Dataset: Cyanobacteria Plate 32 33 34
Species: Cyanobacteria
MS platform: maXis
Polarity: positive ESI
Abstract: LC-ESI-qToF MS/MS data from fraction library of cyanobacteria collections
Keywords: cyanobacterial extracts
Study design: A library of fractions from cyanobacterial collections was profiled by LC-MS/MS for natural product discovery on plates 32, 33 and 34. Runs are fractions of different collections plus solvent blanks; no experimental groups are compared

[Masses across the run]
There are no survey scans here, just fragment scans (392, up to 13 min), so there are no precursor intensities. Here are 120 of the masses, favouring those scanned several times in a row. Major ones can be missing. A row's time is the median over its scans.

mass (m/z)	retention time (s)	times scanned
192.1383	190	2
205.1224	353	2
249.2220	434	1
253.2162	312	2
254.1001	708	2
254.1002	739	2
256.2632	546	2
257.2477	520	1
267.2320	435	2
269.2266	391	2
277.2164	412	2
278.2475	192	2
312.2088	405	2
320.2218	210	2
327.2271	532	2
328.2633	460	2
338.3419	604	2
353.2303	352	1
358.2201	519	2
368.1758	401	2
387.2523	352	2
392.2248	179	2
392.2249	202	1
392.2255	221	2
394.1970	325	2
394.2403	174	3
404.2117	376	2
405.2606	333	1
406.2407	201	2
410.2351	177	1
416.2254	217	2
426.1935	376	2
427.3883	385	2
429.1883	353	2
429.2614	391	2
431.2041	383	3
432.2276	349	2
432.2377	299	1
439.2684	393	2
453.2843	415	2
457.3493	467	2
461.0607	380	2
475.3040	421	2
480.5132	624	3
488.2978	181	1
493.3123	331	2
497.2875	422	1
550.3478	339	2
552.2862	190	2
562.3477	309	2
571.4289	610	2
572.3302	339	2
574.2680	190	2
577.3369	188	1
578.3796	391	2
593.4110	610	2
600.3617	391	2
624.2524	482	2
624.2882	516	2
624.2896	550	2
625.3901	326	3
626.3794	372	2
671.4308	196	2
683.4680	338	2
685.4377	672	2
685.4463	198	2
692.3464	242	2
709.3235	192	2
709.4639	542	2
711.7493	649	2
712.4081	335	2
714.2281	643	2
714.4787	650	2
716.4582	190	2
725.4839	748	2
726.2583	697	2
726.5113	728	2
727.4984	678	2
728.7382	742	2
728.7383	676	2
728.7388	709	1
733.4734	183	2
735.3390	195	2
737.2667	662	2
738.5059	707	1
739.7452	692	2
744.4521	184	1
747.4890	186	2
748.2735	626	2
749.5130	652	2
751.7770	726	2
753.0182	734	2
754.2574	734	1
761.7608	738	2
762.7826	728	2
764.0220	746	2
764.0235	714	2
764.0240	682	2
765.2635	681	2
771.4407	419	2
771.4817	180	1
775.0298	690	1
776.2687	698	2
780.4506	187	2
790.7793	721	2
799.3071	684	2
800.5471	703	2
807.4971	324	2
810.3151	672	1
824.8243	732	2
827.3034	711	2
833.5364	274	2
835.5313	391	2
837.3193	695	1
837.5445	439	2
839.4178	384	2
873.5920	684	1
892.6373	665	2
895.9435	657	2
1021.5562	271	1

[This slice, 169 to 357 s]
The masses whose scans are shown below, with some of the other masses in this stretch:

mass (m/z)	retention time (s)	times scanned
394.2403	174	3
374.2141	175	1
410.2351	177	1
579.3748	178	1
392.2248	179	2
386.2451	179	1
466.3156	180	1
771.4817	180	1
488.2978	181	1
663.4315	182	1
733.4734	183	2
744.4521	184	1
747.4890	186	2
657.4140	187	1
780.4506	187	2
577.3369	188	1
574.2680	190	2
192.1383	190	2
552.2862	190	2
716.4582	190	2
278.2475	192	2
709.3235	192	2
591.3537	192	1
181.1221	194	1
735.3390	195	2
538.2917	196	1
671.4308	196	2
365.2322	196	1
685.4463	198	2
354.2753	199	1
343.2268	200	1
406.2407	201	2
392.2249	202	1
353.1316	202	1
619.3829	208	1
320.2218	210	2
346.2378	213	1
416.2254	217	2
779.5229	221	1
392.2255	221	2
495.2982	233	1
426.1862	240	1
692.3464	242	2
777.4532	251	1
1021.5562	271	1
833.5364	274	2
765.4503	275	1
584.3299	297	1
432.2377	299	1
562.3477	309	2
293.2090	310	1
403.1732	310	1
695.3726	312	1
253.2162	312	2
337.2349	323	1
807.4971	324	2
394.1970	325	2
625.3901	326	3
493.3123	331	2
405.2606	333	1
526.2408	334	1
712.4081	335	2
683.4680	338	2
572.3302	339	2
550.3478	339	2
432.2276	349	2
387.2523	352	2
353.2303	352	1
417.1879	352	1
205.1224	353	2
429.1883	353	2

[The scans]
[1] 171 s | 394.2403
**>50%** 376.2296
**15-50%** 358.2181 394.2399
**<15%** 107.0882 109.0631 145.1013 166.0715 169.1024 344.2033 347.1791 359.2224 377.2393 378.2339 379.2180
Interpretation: Ion formula probably C22H36NO3S+. This scan alone may not settle the call. (p = 0.82).
Peak formulas, by exact mass: 145.1013 = C11H13+; 344.2033 = C21H30NOS+; 358.2181 = C22H32NOS+ (2 H2O lost); 376.2296 = C22H34NO2S+ (H2O lost); 377.2393 = C22H35NO2S+•; 394.2399 = precursor

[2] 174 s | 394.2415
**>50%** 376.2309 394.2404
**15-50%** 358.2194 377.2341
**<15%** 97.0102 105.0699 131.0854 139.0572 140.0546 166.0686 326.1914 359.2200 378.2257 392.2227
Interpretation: Ion formula probably C22H36NO3S+. This scan alone may not settle the call. (p = 0.82).
Peak formulas, by exact mass: 97.0102 = C5H5S+; 358.2194 = C22H32NOS+ (2 H2O lost); 376.2309 = C22H34NO2S+ (H2O lost); 394.2404 = precursor

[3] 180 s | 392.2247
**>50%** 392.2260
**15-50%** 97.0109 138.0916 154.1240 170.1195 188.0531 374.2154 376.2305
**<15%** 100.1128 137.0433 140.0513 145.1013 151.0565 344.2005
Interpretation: Mass differences fit H2O to 374.2154. Small ions: 145.1013 C11H13+, 138.0916 C8H12NO+, 100.1128 C6H14N+.

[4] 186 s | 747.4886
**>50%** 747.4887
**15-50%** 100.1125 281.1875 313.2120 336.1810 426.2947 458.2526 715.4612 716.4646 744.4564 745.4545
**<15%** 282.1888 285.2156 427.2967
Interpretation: Composition C40H67N4O9+; not identified further. (p = 1.00). Likely class: Peptidomimetics.
Peak formulas, by exact mass: 100.1125 = C6H14N+; 281.1875 = C15H25N2O3+; 285.2156 = C15H29N2O3+; 313.2120 = C16H29N2O4+; 336.1810 = C18H26NO5+; 426.2947 = C22H40N3O5+; 427.2967 = C26H39N2O3+; 715.4612 = C39H63N4O8+ (CH4O lost); 747.4887 = precursor

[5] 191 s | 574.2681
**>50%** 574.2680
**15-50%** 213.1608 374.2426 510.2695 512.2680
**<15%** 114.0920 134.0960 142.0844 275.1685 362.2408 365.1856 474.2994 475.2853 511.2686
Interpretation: Small ions: 134.0960 C9H12N+, 114.0920 C6H12NO+.

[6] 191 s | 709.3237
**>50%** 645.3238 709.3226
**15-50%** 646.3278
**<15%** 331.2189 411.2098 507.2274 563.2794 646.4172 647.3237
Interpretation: Ion formula probably C35H50N4NaO8S+. This ion alone may not settle the call. (p = 0.75).
Peak formulas, by exact mass: 647.3237 = C34H48N4NaO5S+ (CH2O3 lost); 709.3226 = precursor

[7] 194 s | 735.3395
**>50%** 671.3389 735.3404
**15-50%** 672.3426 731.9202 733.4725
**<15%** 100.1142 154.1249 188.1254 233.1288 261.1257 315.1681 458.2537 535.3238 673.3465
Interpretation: Ion formula probably C37H52N4NaO8S+. This ion alone may not settle the call.

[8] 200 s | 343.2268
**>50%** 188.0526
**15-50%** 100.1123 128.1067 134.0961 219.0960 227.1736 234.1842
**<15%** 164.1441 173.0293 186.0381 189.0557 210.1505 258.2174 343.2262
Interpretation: Small ions: 164.1441 C11H18N+, 134.0961 C9H12N+, 100.1123 C6H14N+.

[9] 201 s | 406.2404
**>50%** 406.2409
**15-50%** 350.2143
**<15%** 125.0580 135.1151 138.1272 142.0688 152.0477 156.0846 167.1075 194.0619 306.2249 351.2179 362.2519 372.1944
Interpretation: Mass differences fit CO2 to 362.2519. Small ions: 167.1075 C10H15O2+, 138.1272 C9H16N+.

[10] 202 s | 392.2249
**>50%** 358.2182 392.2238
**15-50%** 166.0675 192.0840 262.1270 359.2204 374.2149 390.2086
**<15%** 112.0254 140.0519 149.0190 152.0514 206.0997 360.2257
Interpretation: Ion formula probably C25H30NO3+. This scan alone may not settle the call.

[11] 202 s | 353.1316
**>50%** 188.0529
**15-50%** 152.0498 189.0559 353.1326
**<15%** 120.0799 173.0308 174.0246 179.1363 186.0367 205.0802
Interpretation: Likely formula C20H20N2O2S ([M+H]+, ion C20H21N2O2S+). (p = 0.71).
Peak formulas, by exact mass: 120.0799 = C8H10N+; 152.0498 = C11H6N+; 186.0367 = C11H8NS+; 188.0529 = C11H10NS+; 205.0802 = C11H13N2S+; 353.1326 = precursor

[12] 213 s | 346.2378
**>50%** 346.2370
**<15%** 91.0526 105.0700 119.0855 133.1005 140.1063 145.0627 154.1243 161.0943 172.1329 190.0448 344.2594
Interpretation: Ion formula probably C21H32NO3+. (p = 0.84).
Peak formulas, by exact mass: 105.0700 = C8H9+; 119.0855 = C9H11+; 133.1005 = C10H13+; 140.1063 = C8H14NO+; 172.1329 = C9H18NO2+; 346.2370 = precursor
Possible structures for C21H31NO3 [M+H]+ (probability): 0.13 COC1(OC)CC2(CCN(C(=O)CCc3ccc(C(C)C)cc3)C2)C1; 0.05 CCOC1CC(O)C12CCN(C(=O)CCc1cc(C)cc(C)c1)CC2; 0.04 COC1CCC2(OC)CCN(C(=O)CCc3cc(C)cc(C)c3)C2C1; 0.78 other

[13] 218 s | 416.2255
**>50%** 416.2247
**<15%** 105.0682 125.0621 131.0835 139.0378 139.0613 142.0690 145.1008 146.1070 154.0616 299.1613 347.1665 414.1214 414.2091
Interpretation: Ion formula probably C24H34NO3S+. This scan alone may not settle the call.

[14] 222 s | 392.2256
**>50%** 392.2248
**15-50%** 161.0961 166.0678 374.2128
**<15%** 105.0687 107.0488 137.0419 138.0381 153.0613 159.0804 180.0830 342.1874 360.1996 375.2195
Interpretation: Ion formula probably C22H34NO3S+. (p = 0.70).
Peak formulas, by exact mass: 107.0488 = C7H7O+; 137.0419 = C8H9S+; 138.0381 = C7H8NS+; 153.0613 = C8H11NS+•; 159.0804 = C11H11O+; 161.0961 = C11H13O+; 166.0678 = C9H12NS+; 180.0830 = C10H14NS+; 342.1874 = C21H28NOS+; 360.1996 = C21H30NO2S+ (CH4O lost); 374.2128 = C22H32NO2S+ (H2O lost); 392.2248 = precursor

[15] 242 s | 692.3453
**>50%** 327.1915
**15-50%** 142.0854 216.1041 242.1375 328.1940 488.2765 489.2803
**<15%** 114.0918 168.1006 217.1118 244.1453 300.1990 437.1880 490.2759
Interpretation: Ion formula probably C37H50N5O6S+. This ion alone may not settle the call. (p = 0.74).
Peak formulas, by exact mass: 114.0918 = C6H12NO+; 142.0854 = C7H12NO2+; 216.1041 = C10H18NO2S+; 217.1118 = C8H17N4OS+; 242.1375 = C12H20NO4+; 244.1453 = C14H18N3O+; 300.1990 = C16H30NO2S+; 327.1915 = C16H27N2O5+

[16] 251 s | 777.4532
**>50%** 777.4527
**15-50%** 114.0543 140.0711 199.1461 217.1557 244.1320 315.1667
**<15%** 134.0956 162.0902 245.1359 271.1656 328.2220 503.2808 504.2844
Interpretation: Small ions: 140.0711 C7H10NO2+, 114.0543 C5H8NO2+.

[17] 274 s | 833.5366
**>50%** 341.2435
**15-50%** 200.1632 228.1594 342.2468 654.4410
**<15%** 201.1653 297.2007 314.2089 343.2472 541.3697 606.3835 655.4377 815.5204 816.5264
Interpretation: Likely formula C43H72N6O10 ([M+H]+, ion C43H73N6O10+). (p = 0.86). Likely class: Carboxylic acids and derivatives.
Peak formulas, by exact mass: 228.1594 = C12H22NO3+; 297.2007 = C12H29N2O6+; 606.3835 = C31H52N5O7+

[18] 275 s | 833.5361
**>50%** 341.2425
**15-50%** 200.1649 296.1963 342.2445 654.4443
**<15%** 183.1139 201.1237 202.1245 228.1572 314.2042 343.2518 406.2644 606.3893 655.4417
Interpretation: Likely formula C43H72N6O10 ([M+H]+, ion C43H73N6O10+). (p = 0.86). Likely class: Carboxylic acids and derivatives.
Peak formulas, by exact mass: 183.1139 = C9H15N2O2+; 200.1649 = C11H22NO2+; 201.1237 = C9H17N2O3+; 296.1963 = C15H26N3O3+; 314.2042 = C10H28N5O6+; 406.2644 = C17H36N5O6+; 606.3893 = C31H52N5O7+

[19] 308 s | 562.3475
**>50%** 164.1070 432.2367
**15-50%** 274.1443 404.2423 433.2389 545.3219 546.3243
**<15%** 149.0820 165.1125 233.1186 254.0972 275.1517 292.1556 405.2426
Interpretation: Candidate ion formulas, none certain: C28H49N3NaO7+ 0.37. Mass differences fit NH3 to 545.3219.

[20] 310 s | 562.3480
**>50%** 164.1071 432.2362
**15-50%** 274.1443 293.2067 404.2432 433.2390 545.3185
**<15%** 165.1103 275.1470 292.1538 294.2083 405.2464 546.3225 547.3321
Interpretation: Candidate ion formulas, none certain: C30H48N3O7+ 0.62. Assuming C30H48N3O7+: peaks explained: 545.3185 C30H45N2O7+, 432.2362 C24H34NO6+, 404.2432 C23H34NO5+, 293.2067 C13H29N2O5+, 292.1538 C16H22NO4+, 274.1443 C16H20NO3+, 164.1071 C10H14NO+. Mass differences fit NH3 to 545.3185.

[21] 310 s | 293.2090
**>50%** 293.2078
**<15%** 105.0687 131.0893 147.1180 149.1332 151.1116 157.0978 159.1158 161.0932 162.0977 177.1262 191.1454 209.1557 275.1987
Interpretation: Composition C16H30NaO3+; not identified further. This ion alone may not settle the call.

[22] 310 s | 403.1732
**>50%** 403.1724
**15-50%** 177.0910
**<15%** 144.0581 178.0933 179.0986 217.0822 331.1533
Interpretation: Likely formula C20H28O7 ([M+Na]+, ion C20H28NaO7+). (p = 0.78). Likely class: Benzene and substituted derivatives.
Peak formulas, by exact mass: 177.0910 = C11H13O2+; 217.0822 = C11H14NaO3+; 403.1724 = precursor
Possible structures for C20H28O7 [M+Na]+ (probability): 0.12 CCCc1cccc(OC)c1C(=O)OC(C(=O)OC(C)C(=O)O)C(C)CC (in silico); 0.88 other

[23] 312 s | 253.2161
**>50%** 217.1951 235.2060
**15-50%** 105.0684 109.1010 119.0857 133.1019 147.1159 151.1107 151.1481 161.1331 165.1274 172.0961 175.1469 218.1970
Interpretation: Likely formula C16H28O2 ([M+H]+, ion C16H29O2+). (p = 0.75).
Peak formulas, by exact mass: 109.1010 = C8H13+; 119.0857 = C9H11+; 133.1019 = C10H13+; 151.1107 = C10H15O+; 151.1481 = C11H19+; 165.1274 = C11H17O+ (C5H12O lost); 175.1469 = C13H19+; 217.1951 = C16H25+ (2 H2O lost); 235.2060 = C16H27O+ (H2O lost)
Possible structures for C16H28O2 [M+H]+ (probability): 0.27 5-[(Z)-dodec-5-enyl]oxolan-2-one, CCCCCCC=CCCCCC1CCC(=O)O1; 0.04 6-[(Z)-undec-4-enyl]oxan-2-one, CCCCCCC=CCCCC1CCCC(=O)O1; 0.69 other

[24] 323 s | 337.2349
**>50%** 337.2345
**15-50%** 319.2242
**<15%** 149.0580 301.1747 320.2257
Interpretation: Ion formula probably C18H34NaO4+. (p = 0.88).
Peak formulas, by exact mass: 149.0580 = C7H10NaO2+; 319.2242 = C18H32NaO3+ (H2O lost); 337.2345 = precursor

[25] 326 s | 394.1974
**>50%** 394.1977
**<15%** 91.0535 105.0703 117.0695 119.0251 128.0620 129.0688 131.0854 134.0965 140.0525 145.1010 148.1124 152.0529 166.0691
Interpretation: Small ions: 148.1124 C10H14N+, 145.1010 C11H13+, 134.0965 C9H12N+, 131.0854 C10H11+, 117.0695 C9H9+, 105.0703 C8H9+, 91.0535 C7H7+. Often a marker: 91.0535 (benzyl or tropylium); isomers are possible.

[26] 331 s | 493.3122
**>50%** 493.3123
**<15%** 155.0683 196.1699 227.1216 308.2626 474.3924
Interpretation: Ion formula probably C26H46NaO7+. This scan alone may not settle the call.

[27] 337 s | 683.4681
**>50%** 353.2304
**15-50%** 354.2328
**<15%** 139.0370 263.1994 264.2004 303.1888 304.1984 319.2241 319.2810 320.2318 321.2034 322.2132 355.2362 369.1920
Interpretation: Ion formula probably C36H68NaO10+. (p = 0.89).
Peak formulas, by exact mass: 319.2241 = C18H32NaO3+

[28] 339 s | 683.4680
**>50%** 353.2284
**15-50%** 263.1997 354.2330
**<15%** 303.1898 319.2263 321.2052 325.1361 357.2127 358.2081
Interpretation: Ion formula probably C36H68NaO10+. (p = 0.89).
Peak formulas, by exact mass: 357.2127 = C15H33O9+

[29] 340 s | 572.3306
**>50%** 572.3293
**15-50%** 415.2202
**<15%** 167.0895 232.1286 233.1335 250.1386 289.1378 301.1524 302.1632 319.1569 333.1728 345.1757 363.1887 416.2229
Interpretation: Not annotated.

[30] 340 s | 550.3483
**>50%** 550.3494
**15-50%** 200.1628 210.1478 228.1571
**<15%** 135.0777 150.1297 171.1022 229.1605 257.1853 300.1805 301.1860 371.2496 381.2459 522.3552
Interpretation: Mass differences fit CO to 522.3552. Small ions: 171.1022 C9H15O3+.

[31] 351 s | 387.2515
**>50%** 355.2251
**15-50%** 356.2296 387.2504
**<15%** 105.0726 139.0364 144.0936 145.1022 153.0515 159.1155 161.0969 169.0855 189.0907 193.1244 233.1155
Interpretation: Likely formula C24H34O4 ([M+H]+, ion C24H35O4+). (p = 0.74).
Peak formulas, by exact mass: 144.0936 = C11H12+•; 145.1022 = C11H13+; 161.0969 = C11H13O+; 169.0855 = C9H13O3+; 189.0907 = C12H13O2+; 233.1155 = C14H17O3+; 355.2251 = C23H31O3+ (CH4O lost); 387.2504 = precursor

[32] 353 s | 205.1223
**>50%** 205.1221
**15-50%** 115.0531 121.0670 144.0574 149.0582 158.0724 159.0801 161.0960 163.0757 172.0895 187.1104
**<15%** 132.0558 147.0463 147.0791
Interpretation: Composition C13H17O2+; not identified further. This scan alone may not settle the call.

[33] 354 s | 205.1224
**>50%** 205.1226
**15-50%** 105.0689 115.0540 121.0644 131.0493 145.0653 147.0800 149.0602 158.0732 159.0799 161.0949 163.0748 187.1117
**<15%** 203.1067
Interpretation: Composition C13H17O2+; not identified further. (p = 1.00).
Peak formulas, by exact mass: 105.0689 = C8H9+; 115.0540 = C9H7+ (C4H10O2 lost); 121.0644 = C8H9O+ (C5H8O lost); 131.0493 = C9H7O+ (C4H10O lost); 145.0653 = C10H9O+ (C3H8O lost); 147.0800 = C10H11O+ (C3H6O lost); 149.0602 = C9H9O2+ (C4H8 lost); 158.0732 = C11H10O+•; 159.0799 = C11H11O+ (C2H6O lost); 163.0748 = C10H11O2+ (C3H6 lost); 187.1117 = C13H15O+ (H2O lost); 205.1226 = precursor

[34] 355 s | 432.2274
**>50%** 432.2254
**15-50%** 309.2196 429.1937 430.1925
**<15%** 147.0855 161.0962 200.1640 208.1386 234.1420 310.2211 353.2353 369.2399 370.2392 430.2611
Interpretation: Ion formula probably C23H36ClNNaO3+. This ion alone may not settle the call.

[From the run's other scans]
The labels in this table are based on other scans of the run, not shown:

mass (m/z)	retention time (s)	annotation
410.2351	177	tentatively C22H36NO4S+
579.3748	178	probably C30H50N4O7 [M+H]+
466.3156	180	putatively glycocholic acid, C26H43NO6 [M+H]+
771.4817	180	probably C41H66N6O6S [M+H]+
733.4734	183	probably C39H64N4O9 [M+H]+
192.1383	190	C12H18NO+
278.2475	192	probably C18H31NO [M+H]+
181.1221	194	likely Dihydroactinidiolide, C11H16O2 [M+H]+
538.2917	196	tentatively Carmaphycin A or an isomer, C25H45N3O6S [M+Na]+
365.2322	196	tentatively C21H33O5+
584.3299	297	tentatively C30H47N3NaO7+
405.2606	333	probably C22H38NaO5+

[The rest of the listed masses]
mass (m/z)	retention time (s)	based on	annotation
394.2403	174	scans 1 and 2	tentatively C22H36NO3S+
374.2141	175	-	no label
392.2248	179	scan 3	no label
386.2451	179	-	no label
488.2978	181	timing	probably [M+Na]+ of the molecule that gives 466.3156 (putatively glycocholic acid)
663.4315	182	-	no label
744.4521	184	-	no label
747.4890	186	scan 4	C40H67N4O9+
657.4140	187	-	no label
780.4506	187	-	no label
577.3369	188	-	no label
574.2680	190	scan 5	no label
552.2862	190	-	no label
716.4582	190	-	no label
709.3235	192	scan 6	tentatively C35H50N4NaO8S+
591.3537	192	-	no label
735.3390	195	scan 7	tentatively C37H52N4NaO8S+
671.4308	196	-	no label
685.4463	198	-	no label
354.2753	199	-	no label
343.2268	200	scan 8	no label
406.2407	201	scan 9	no label
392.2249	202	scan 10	tentatively C25H30NO3+
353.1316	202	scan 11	probably C20H20N2O2S [M+H]+
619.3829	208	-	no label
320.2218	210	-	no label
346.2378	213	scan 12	tentatively C21H32NO3+
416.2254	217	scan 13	tentatively C24H34NO3S+
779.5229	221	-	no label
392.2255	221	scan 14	tentatively C22H34NO3S+
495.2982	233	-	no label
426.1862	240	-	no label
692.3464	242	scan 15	tentatively C37H50N5O6S+
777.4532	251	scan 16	no label
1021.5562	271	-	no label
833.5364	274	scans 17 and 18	probably C43H72N6O10 [M+H]+
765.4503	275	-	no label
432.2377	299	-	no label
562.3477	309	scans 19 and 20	no label
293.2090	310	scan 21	probably C16H30NaO3+
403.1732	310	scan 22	probably C20H28O7 [M+Na]+
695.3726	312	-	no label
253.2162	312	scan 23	probably C16H28O2 [M+H]+
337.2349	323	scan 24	tentatively C18H34NaO4+
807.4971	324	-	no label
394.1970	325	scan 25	no label
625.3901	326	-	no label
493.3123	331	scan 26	tentatively C26H46NaO7+
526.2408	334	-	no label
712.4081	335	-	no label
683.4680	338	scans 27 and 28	tentatively C36H68NaO10+
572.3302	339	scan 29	no label
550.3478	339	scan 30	no label
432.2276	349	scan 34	tentatively C23H36ClNNaO3+
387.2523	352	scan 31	probably C24H34O4 [M+H]+
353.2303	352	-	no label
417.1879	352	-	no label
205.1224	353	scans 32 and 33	probably C13H17O2+
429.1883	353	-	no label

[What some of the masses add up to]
- At 180 s, 2 masses probably come from one molecule, putatively glycocholic acid (C26H43NO6): 466.3156 [M+H]+ and 488.2978 [M+Na]+.